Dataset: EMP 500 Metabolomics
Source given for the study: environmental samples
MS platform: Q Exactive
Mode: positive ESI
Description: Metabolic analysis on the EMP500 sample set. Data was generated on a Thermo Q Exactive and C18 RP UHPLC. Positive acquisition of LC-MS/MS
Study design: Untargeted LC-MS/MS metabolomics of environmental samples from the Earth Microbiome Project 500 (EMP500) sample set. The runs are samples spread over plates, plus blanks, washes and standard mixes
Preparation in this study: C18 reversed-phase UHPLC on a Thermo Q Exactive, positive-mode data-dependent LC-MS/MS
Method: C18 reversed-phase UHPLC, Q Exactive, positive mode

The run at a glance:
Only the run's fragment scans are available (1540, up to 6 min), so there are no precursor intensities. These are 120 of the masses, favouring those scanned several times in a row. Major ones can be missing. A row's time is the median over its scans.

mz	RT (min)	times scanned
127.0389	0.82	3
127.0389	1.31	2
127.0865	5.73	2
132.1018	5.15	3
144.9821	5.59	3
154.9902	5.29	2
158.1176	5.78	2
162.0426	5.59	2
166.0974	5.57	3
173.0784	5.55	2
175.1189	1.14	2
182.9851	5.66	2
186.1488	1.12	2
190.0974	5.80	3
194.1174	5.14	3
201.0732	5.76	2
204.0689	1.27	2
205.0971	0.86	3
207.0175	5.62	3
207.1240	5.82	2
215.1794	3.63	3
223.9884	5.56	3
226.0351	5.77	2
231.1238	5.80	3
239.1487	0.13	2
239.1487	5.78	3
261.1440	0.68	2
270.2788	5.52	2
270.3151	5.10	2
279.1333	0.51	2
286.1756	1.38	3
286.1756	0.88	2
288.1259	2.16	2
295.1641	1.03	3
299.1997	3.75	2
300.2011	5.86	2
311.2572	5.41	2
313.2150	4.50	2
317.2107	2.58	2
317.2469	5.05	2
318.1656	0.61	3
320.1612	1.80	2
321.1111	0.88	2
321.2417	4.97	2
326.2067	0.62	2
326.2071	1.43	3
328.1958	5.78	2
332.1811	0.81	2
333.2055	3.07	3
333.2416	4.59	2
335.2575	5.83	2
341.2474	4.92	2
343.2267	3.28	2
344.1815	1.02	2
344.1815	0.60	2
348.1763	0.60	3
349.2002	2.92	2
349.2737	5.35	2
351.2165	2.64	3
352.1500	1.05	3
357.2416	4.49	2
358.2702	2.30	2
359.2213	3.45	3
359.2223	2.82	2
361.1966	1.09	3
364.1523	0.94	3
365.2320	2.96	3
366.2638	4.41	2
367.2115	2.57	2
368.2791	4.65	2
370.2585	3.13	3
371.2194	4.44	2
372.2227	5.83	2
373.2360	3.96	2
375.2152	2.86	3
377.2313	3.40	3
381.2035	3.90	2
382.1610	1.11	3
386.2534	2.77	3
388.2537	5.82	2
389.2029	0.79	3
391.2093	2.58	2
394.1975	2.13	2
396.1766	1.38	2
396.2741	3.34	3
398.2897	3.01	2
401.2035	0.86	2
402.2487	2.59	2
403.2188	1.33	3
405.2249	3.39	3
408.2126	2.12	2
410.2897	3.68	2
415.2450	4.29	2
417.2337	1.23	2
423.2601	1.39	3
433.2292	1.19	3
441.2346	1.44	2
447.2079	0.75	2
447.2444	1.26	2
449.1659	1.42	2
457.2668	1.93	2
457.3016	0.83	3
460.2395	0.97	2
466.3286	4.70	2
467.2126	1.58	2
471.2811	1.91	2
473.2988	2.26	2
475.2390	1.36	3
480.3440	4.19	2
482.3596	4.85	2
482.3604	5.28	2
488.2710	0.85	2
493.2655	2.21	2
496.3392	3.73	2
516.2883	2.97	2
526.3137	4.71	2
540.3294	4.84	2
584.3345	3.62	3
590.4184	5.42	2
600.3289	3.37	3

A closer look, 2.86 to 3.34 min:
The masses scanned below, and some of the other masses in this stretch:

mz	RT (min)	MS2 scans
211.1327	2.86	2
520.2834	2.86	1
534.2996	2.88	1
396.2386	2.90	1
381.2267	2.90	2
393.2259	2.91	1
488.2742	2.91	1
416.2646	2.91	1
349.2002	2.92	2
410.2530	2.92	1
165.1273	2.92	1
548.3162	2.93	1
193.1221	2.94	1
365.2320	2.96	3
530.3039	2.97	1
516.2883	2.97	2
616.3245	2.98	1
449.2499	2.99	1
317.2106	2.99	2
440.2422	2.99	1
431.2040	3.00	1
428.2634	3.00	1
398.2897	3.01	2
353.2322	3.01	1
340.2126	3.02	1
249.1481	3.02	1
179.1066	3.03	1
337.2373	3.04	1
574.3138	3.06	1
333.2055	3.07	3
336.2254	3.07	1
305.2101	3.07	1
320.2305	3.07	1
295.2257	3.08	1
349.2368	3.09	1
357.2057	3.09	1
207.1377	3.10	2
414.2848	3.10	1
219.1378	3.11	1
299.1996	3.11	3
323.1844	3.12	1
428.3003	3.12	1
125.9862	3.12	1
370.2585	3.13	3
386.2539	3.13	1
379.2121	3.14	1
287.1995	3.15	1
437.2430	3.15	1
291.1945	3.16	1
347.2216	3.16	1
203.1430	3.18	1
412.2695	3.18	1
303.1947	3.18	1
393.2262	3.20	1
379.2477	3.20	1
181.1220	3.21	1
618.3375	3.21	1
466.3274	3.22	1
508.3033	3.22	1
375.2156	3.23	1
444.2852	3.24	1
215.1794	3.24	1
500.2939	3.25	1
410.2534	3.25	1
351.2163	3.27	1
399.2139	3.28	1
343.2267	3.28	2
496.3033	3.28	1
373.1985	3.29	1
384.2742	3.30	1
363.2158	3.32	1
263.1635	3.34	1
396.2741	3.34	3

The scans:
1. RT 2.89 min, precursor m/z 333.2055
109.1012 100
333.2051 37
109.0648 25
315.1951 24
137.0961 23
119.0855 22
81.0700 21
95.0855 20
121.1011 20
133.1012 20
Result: Composition C20H29O4+; not identified further.
Peak formulas, by exact mass: 333.2051 = C20H29O4+ (precursor) | 315.1951 = C20H27O3+ (loss of H2O) | 137.0961 = C9H13O+ (loss of C11H16O3) | 133.1012 = C10H13+ | 121.1011 = C9H13+ | 119.0855 = C9H11+ | 109.1012 = C8H13+ | 109.0648 = C7H9O+ | 95.0855 = C7H11+ | 81.0700 = C6H9+

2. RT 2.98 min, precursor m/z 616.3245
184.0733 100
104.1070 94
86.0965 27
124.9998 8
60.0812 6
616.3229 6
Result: A weak lead: LPC 22:6;O3, C30H50NO10P, [M+H]+.
Peak formulas, by exact mass: 616.3229 = C30H51NO10P+ (precursor) | 184.0733 = C5H15NO4P+ | 124.9998 = C2H6O4P+ | 104.1070 = C5H14NO+ | 86.0965 = C5H12N+ | 60.0812 = C3H10N+

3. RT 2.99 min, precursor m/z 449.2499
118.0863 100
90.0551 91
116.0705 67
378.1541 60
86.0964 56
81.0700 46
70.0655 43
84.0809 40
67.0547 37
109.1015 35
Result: Low-mass fragments fit 118.0863 C5H12NO2+, 116.0705 C5H10NO2+, 109.1015 C8H13+, 90.0551 C3H8NO2+, 86.0964 C5H12N+, 84.0809 C5H10N+, 81.0700 C6H9+, 70.0655 C4H8N+, 67.0547 C5H7+. Formula candidates: C20H37N2O9+ 0.09.

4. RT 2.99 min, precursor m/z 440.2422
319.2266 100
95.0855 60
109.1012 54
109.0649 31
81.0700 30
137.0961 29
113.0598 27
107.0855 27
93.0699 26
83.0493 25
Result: Formula candidates: C26H34NO5+ 0.82. Under C26H34NO5+: fragments: 319.2266 C20H31O3+, 137.0961 C9H13O+, 113.0598 C6H9O2+, 109.1012 C8H13+, 109.0649 C7H9O+, 107.0855 C8H11+, 95.0855 C7H11+, 93.0699 C7H9+, 83.0493 C5H7O+, 81.0700 C6H9+.

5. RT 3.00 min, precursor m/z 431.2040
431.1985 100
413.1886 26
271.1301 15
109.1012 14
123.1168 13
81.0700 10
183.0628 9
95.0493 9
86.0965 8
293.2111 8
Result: Low-mass fragments fit 123.1168 C9H15+, 109.1012 C8H13+, 95.0493 C6H7O+, 86.0965 C5H12N+, 81.0700 C6H9+.

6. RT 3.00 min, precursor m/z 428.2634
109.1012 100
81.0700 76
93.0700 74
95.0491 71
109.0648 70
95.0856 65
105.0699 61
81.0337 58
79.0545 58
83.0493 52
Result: Composition C22H38NO7+; not identified further.
Peak formulas, by exact mass: 109.1012 = C8H13+ | 109.0648 = C7H9O+ | 105.0699 = C8H9+ | 95.0856 = C7H11+ | 95.0491 = C6H7O+ | 93.0700 = C7H9+ | 83.0493 = C5H7O+ | 81.0700 = C6H9+ | 81.0337 = C5H5O+ | 79.0545 = C6H7+

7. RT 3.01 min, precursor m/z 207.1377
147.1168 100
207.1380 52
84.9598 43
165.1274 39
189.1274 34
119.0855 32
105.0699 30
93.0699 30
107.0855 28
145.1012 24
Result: Composition C13H19O2+; not identified further.
Peak formulas, by exact mass: 207.1380 = C13H19O2+ (precursor) | 189.1274 = C13H17O+ (loss of H2O) | 165.1274 = C11H17O+ (loss of C2H2O) | 147.1168 = C11H15+ (loss of C2H4O2) | 145.1012 = C11H13+ (loss of C2H6O2) | 119.0855 = C9H11+ (loss of C4H8O2) | 107.0855 = C8H11+ (loss of C5H8O2) | 105.0699 = C8H9+ (loss of C5H10O2) | 93.0699 = C7H9+ (loss of C6H10O2)

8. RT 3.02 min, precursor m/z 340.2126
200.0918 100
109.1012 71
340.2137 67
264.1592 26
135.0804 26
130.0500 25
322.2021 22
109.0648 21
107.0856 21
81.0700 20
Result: Best ion formula, uncertain: C18H30NO5+.
Peak formulas, by exact mass: 340.2137 = C18H30NO5+ (precursor) | 322.2021 = C18H28NO4+ (loss of H2O) | 264.1592 = C15H22NO3+ (loss of C3H8O2) | 200.0918 = C9H14NO4+ (loss of C9H16O) | 135.0804 = C9H11O+ | 130.0500 = C5H8NO3+ | 109.1012 = C8H13+ | 109.0648 = C7H9O+ | 107.0856 = C8H11+ | 81.0700 = C6H9+

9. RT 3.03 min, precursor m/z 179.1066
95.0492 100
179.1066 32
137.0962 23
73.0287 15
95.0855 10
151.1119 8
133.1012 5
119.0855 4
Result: Composition C11H15O2+; not identified further.
Peak formulas, by exact mass: 179.1066 = C11H15O2+ (precursor) | 151.1119 = C10H15O+ (loss of CO) | 137.0962 = C9H13O+ (loss of C2H2O) | 133.1012 = C10H13+ (loss of CH2O2) | 119.0855 = C9H11+ (loss of C2H4O2) | 95.0855 = C7H11+ (loss of C4H4O2) | 95.0492 = C6H7O+ (loss of C5H8O) | 73.0287 = C3H5O2+ (loss of C8H10)

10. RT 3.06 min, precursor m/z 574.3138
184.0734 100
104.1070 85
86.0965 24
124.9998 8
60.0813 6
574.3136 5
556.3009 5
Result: Likely formula C28H48NO9P ([M+H]+, ion C28H49NO9P+).
Peak formulas, by exact mass: 574.3136 = C28H49NO9P+ (precursor) | 556.3009 = C28H47NO8P+ (loss of H2O) | 184.0734 = C5H15NO4P+ | 124.9998 = C2H6O4P+ | 104.1070 = C5H14NO+ | 86.0965 = C5H12N+ | 60.0813 = C3H10N+

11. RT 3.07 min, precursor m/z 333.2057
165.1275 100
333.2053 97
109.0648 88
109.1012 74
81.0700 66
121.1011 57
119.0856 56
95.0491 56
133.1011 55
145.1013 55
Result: Composition C20H29O4+; not identified further.
Peak formulas, by exact mass: 333.2053 = C20H29O4+ (precursor) | 165.1275 = C11H17O+ (loss of C9H12O3) | 145.1013 = C11H13+ (loss of C9H16O4) | 133.1011 = C10H13+ | 121.1011 = C9H13+ | 119.0856 = C9H11+ | 109.1012 = C8H13+ | 109.0648 = C7H9O+ | 95.0491 = C6H7O+ | 81.0700 = C6H9+

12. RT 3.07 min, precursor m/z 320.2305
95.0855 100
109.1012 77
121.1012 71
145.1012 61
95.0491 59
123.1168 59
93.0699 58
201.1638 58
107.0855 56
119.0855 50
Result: Low-mass fragments fit 123.1168 C9H15+, 121.1012 C9H13+, 119.0855 C9H11+, 109.1012 C8H13+, 107.0855 C8H11+, 95.0855 C7H11+, 95.0491 C6H7O+, 93.0699 C7H9+.

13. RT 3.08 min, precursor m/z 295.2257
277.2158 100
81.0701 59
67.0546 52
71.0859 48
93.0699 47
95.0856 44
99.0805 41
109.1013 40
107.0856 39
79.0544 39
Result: Losses from the precursor: H2O to 277.2158. Low-mass fragments fit 109.1013 C8H13+, 107.0856 C8H11+, 99.0805 C6H11O+, 95.0856 C7H11+, 93.0699 C7H9+, 81.0701 C6H9+, 79.0544 C6H7+, 71.0859 C5H11+, 67.0546 C5H7+.

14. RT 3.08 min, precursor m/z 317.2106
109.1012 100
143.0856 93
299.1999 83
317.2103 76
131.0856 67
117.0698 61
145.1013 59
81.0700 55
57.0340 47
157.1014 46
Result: Composition C20H29O3+; not identified further.
Peak formulas, by exact mass: 317.2103 = C20H29O3+ (precursor) | 299.1999 = C20H27O2+ (loss of H2O) | 157.1014 = C12H13+ (loss of C8H16O3) | 145.1013 = C11H13+ (loss of C9H16O3) | 143.0856 = C11H11+ (loss of C9H18O3) | 131.0856 = C10H11+ (loss of C10H18O3) | 117.0698 = C9H9+ | 109.1012 = C8H13+ | 81.0700 = C6H9+ | 57.0340 = C3H5O+

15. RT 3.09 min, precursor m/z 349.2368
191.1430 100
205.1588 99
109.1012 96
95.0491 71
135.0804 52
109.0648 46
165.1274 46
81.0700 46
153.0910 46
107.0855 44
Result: Low-mass fragments fit 165.1274 C11H17O+, 109.1012 C8H13+, 109.0648 C7H9O+, 107.0855 C8H11+, 95.0491 C6H7O+, 81.0700 C6H9+.

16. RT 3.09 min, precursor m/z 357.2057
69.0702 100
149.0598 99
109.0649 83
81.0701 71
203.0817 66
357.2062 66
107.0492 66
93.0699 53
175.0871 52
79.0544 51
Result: Composition C22H29O4+; not identified further.
Peak formulas, by exact mass: 357.2062 = C22H29O4+ (precursor) | 149.0598 = C9H9O2+ | 109.0649 = C7H9O+ | 107.0492 = C7H7O+ | 93.0699 = C7H9+ | 81.0701 = C6H9+ | 79.0544 = C6H7+ | 69.0702 = C5H9+

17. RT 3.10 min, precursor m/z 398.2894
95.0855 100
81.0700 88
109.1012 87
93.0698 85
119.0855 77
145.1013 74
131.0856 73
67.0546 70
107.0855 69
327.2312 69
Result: Likely formula C22H36O5 ([M+NH4]+, ion C22H40NO5+).
Peak formulas, by exact mass: 327.2312 = C22H31O2+ | 145.1013 = C11H13+ | 131.0856 = C10H11+ | 119.0855 = C9H11+ | 109.1012 = C8H13+ | 107.0855 = C8H11+ | 95.0855 = C7H11+ | 93.0698 = C7H9+ | 81.0700 = C6H9+ | 67.0546 = C5H7+

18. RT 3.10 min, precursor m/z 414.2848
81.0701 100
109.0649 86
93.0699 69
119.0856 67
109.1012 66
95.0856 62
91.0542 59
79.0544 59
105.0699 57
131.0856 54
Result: Composition C22H40NO6+; not identified further.
Peak formulas, by exact mass: 131.0856 = C10H11+ | 119.0856 = C9H11+ | 109.1012 = C8H13+ | 109.0649 = C7H9O+ | 105.0699 = C8H9+ | 95.0856 = C7H11+ | 93.0699 = C7H9+ | 91.0542 = C7H7+ | 81.0701 = C6H9+ | 79.0544 = C6H7+

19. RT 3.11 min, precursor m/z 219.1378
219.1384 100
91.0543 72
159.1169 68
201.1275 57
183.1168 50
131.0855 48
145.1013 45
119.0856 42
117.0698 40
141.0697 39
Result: Composition C14H19O2+; not identified further.
Peak formulas, by exact mass: 219.1384 = C14H19O2+ (precursor) | 201.1275 = C14H17O+ (loss of H2O) | 183.1168 = C14H15+ (loss of 2 H2O) | 159.1169 = C12H15+ (loss of C2H4O2) | 145.1013 = C11H13+ (loss of C3H6O2) | 141.0697 = C11H9+ | 131.0855 = C10H11+ (loss of C4H8O2) | 119.0856 = C9H11+ (loss of C5H8O2) | 117.0698 = C9H9+ (loss of C5H10O2) | 91.0543 = C7H7+ (loss of C7H12O2)

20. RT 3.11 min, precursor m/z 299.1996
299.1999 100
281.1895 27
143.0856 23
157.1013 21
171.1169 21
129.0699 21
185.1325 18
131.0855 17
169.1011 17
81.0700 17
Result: Composition C20H27O2+; not identified further.
Peak formulas, by exact mass: 299.1999 = C20H27O2+ (precursor) | 281.1895 = C20H25O+ (loss of H2O) | 185.1325 = C14H17+ (loss of C6H10O2) | 171.1169 = C13H15+ (loss of C7H12O2) | 169.1011 = C13H13+ (loss of C7H14O2) | 157.1013 = C12H13+ (loss of C8H14O2) | 143.0856 = C11H11+ (loss of C9H16O2) | 131.0855 = C10H11+ (loss of C10H16O2) | 129.0699 = C10H9+ (loss of C10H18O2) | 81.0700 = C6H9+

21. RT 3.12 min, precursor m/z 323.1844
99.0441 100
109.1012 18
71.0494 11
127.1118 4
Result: Composition C18H27O5+; not identified further.
Peak formulas, by exact mass: 127.1118 = C8H15O+ (loss of C10H12O4) | 109.1012 = C8H13+ | 99.0441 = C5H7O2+ | 71.0494 = C4H7O+

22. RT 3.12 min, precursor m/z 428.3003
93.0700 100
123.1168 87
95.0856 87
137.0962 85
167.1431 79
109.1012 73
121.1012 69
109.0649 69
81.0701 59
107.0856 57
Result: Best ion formula, uncertain: C23H42NO6+.
Peak formulas, by exact mass: 167.1431 = C11H19O+ | 137.0962 = C9H13O+ | 123.1168 = C9H15+ | 121.1012 = C9H13+ | 109.1012 = C8H13+ | 109.0649 = C7H9O+ | 107.0856 = C8H11+ | 95.0856 = C7H11+ | 93.0700 = C7H9+ | 81.0701 = C6H9+

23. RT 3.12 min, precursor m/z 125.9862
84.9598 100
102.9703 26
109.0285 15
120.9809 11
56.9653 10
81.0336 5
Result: Reads as calcium adduct ion (CaC3H4NO2+).

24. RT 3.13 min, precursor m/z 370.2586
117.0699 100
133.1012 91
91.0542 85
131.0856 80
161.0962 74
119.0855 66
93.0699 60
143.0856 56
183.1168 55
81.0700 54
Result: Level 3: related to the [M+NH4]+ ion of 7-hydroxy-1,4a-dimethyl-9-oxo-7-propan-2-yl-2,3,4,4b,5,6,10,10a-octahydrophenanthrene-1-carboxylic acid, CC(C)C1(O)C=C2C(=O)CC3C(C)(C(=O)O)CCCC3(C)C2CC1, with +H2O (+18.0106 Da). Ion formula C20H36NO5+. The scaffold is a hypothesis.
Peak formulas, by exact mass: 183.1168 = C14H15+ | 161.0962 = C11H13O+ | 143.0856 = C11H11+ | 133.1012 = C10H13+ | 131.0856 = C10H11+ | 119.0855 = C9H11+ | 117.0699 = C9H9+ | 93.0699 = C7H9+ | 91.0542 = C7H7+ | 81.0700 = C6H9+

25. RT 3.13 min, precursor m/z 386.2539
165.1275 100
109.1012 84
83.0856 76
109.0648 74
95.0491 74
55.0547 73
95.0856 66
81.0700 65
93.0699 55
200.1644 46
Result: Composition C20H36NO6+; not identified further.
Peak formulas, by exact mass: 200.1644 = C11H22NO2+ (loss of C9H14O4) | 165.1275 = C11H17O+ | 109.1012 = C8H13+ | 109.0648 = C7H9O+ | 95.0856 = C7H11+ | 95.0491 = C6H7O+ | 93.0699 = C7H9+ | 83.0856 = C6H11+ | 81.0700 = C6H9+ | 55.0547 = C4H7+

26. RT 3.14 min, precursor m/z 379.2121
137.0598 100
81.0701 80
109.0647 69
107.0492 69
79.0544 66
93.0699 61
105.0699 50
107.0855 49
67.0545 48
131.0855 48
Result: Level 3: related to the [M+H]+ ion of 4-acetyloxy-8-(3-oxo-2-pent-2-enylcyclopenten-1-yl)octanoic acid, CCC=CCC1=C(CCCCC(CCC(=O)O)OC(C)=O)CCC1=O, with +CO (+27.9949 Da). Formula C21H30O6, [M+H]+. The link is tentative.
Peak formulas, by exact mass: 137.0598 = C8H9O2+ | 131.0855 = C10H11+ | 109.0647 = C7H9O+ | 107.0855 = C8H11+ | 107.0492 = C7H7O+ | 105.0699 = C8H9+ | 93.0699 = C7H9+ | 81.0701 = C6H9+ | 79.0544 = C6H7+ | 67.0545 = C5H7+

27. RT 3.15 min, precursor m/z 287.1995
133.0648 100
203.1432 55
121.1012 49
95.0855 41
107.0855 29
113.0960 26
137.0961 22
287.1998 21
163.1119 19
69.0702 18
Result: Composition C19H27O2+; not identified further.
Peak formulas, by exact mass: 287.1998 = C19H27O2+ (precursor) | 203.1432 = C14H19O+ (loss of C5H8O) | 163.1119 = C11H15O+ (loss of C8H12O) | 137.0961 = C9H13O+ (loss of C10H14O) | 133.0648 = C9H9O+ (loss of C10H18O) | 121.1012 = C9H13+ (loss of C10H14O2) | 113.0960 = C7H13O+ (loss of C12H14O) | 107.0855 = C8H11+ (loss of C11H16O2) | 95.0855 = C7H11+ (loss of C12H16O2) | 69.0702 = C5H9+

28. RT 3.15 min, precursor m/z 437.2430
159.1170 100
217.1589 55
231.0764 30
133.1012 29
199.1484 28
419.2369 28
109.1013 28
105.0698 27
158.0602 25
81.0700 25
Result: Best formula C26H32N2O4 as [M+H]+; not identified further.
Peak formulas, by exact mass: 231.0764 = C12H11N2O3+ | 217.1589 = C15H21O+ | 199.1484 = C15H19+ | 159.1170 = C12H15+ | 158.0602 = C10H8NO+ | 133.1012 = C10H13+ | 109.1013 = C8H13+ | 105.0698 = C8H9+ | 81.0700 = C6H9+

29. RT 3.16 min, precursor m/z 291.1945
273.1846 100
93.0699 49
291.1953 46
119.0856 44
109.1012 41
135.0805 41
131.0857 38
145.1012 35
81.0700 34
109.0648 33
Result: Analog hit: FA 18:2;O3 | [M+H-2H2O]+ | delta -2.0157 | -H2. Ion formula C18H27O3+. The link is tentative.
Peak formulas, by exact mass: 291.1953 = C18H27O3+ (precursor) | 273.1846 = C18H25O2+ (loss of H2O) | 145.1012 = C11H13+ (loss of C7H14O3) | 135.0805 = C9H11O+ (loss of C9H16O2) | 131.0857 = C10H11+ (loss of C8H16O3) | 119.0856 = C9H11+ (loss of C9H16O3) | 109.1012 = C8H13+ (loss of C10H14O3) | 109.0648 = C7H9O+ (loss of C11H18O2) | 93.0699 = C7H9+ (loss of C11H18O3) | 81.0700 = C6H9+

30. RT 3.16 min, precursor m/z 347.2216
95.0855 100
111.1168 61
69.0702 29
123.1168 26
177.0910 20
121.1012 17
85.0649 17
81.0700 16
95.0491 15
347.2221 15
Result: Likely formula C21H30O4 ([M+H]+, ion C21H31O4+).
Candidates for C21H30O4 [M+H]+, with the chance of each: COC1(OC)C(=O)C2C=CC13CC(=O)C1C(C)(C)CCCC1(C)C3C2: 6% | COC(=O)C=C(C)C=CC=C(C)C1C=C2C(C)(C)CCCC2(C)OO1: 5% | COC(=O)C=C(C=O)CCC1C(C)=CC(=O)C2C(C)(C)CCCC12C: 4% | none of these: 85%
Peak formulas, by exact mass: 347.2221 = C21H31O4+ (precursor) | 177.0910 = C11H13O2+ (loss of C10H18O2) | 123.1168 = C9H15+ | 121.1012 = C9H13+ | 111.1168 = C8H15+ | 95.0855 = C7H11+ | 95.0491 = C6H7O+ | 85.0649 = C5H9O+ | 81.0700 = C6H9+ | 69.0702 = C5H9+

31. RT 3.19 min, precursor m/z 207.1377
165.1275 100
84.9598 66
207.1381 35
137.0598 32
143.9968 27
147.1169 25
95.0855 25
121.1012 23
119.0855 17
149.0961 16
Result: Likely formula C13H18O2 ([M+H]+, ion C13H19O2+).
Peak formulas, by exact mass: 207.1381 = C13H19O2+ (precursor) | 165.1275 = C11H17O+ (loss of C2H2O) | 149.0961 = C10H13O+ (loss of C3H6O) | 147.1169 = C11H15+ (loss of C2H4O2) | 137.0598 = C8H9O2+ (loss of C5H10) | 121.1012 = C9H13+ (loss of C4H6O2) | 119.0855 = C9H11+ (loss of C4H8O2) | 95.0855 = C7H11+ (loss of C6H8O2)

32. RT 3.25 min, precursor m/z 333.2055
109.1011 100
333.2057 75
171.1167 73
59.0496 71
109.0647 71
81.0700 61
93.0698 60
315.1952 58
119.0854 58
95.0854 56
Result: Composition C20H29O4+; not identified further.
Peak formulas, by exact mass: 333.2057 = C20H29O4+ (precursor) | 315.1952 = C20H27O3+ (loss of H2O) | 171.1167 = C13H15+ (loss of C7H14O4) | 119.0854 = C9H11+ | 109.1011 = C8H13+ | 109.0647 = C7H9O+ | 95.0854 = C7H11+ | 93.0698 = C7H9+ | 81.0700 = C6H9+ | 59.0496 = C3H7O+

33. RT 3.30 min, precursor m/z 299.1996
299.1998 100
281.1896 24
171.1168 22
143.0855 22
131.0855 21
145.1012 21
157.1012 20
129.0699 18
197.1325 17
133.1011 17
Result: Composition C20H27O2+; not identified further.
Peak formulas, by exact mass: 299.1998 = C20H27O2+ (precursor) | 281.1896 = C20H25O+ (loss of H2O) | 197.1325 = C15H17+ (loss of C5H10O2) | 171.1168 = C13H15+ (loss of C7H12O2) | 157.1012 = C12H13+ (loss of C8H14O2) | 145.1012 = C11H13+ (loss of C9H14O2) | 143.0855 = C11H11+ (loss of C9H16O2) | 133.1011 = C10H13+ (loss of C10H14O2) | 131.0855 = C10H11+ (loss of C10H16O2) | 129.0699 = C10H9+ (loss of C10H18O2)

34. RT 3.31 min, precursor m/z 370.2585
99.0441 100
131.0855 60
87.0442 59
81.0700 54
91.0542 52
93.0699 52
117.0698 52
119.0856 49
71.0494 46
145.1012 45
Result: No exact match. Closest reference: 7-hydroxy-1,4a-dimethyl-9-oxo-7-propan-2-yl-2,3,4,4b,5,6,10,10a-octahydrophenanthrene-1-carboxylic acid, CC(C)C1(O)C=C2C(=O)CC3C(C)(C(=O)O)CCCC3(C)C2CC1 ([M+NH4]+ 352.2482), shifted by +18.0106 (+H2O). Ion formula C20H36NO5+. The link is tentative.
Peak formulas, by exact mass: 145.1012 = C11H13+ | 131.0855 = C10H11+ | 119.0856 = C9H11+ | 117.0698 = C9H9+ | 93.0699 = C7H9+ | 91.0542 = C7H7+ | 87.0442 = C4H7O2+ | 81.0700 = C6H9+ | 71.0494 = C4H7O+

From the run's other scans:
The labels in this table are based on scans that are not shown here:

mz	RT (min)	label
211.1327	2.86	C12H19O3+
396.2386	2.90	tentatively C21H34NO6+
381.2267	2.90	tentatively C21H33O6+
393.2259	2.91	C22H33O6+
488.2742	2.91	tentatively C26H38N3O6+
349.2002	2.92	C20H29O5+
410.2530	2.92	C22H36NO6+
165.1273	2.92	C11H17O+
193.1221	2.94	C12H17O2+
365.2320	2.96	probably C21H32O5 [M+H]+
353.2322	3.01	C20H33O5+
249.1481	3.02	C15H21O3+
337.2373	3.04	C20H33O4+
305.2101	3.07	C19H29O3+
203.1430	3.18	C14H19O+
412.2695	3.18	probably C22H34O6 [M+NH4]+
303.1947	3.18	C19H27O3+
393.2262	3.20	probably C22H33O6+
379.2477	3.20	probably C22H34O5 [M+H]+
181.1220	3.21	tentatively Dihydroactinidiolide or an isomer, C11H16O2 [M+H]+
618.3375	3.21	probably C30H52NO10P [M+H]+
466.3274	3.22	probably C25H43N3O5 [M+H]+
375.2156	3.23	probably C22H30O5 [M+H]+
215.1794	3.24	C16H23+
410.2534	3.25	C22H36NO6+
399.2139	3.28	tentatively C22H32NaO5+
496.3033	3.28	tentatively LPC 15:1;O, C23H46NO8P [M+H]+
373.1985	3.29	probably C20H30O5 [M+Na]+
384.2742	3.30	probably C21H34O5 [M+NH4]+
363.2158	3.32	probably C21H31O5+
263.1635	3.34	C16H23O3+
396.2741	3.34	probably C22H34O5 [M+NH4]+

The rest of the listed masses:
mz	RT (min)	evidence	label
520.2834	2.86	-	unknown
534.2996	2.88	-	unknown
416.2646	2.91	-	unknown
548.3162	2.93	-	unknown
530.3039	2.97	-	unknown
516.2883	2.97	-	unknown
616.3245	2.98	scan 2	tentatively LPC 22:6;O3, C30H50NO10P [M+H]+
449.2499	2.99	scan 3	unknown
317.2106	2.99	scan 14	C20H29O3+
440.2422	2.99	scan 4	unknown
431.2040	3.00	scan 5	unknown
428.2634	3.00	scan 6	C22H38NO7+
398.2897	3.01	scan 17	probably C22H36O5 [M+NH4]+
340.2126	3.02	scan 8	tentatively C18H30NO5+
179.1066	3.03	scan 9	C11H15O2+
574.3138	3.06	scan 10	probably C28H48NO9P [M+H]+
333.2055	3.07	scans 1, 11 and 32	C20H29O4+
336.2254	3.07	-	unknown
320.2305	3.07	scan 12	unknown
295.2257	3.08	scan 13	unknown
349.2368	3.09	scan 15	unknown
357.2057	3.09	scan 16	C22H29O4+
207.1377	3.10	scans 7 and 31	probably C13H18O2 [M+H]+
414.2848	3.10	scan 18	C22H40NO6+
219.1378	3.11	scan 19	C14H19O2+
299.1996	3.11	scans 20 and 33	C20H27O2+
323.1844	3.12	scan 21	C18H27O5+
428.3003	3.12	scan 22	tentatively C23H42NO6+
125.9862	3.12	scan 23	probably a calcium adduct ion
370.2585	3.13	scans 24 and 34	C20H36NO5+
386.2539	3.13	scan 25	C20H36NO6+
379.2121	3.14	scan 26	probably C21H30O6 [M+H]+
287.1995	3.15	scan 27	C19H27O2+
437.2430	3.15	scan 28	probably C26H32N2O4 [M+H]+
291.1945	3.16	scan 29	C18H27O3+
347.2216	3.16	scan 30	probably C21H30O4 [M+H]+
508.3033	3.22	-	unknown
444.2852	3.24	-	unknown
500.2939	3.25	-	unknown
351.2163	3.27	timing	probably [M+H]+ of the molecule that gives 373.1985 (C20H30O5)
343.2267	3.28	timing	probably [M+H-2H2O]+ of the molecule that gives 396.2741 (C22H34O5)

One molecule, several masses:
- At 3.29 min, 2 masses probably come from one molecule, C20H30O5: 373.1985 [M+Na]+ and 351.2163 [M+H]+.
- At 3.34 min, 2 masses probably come from one molecule, C22H34O5: 396.2741 [M+NH4]+ and 343.2267 [M+H-2H2O]+.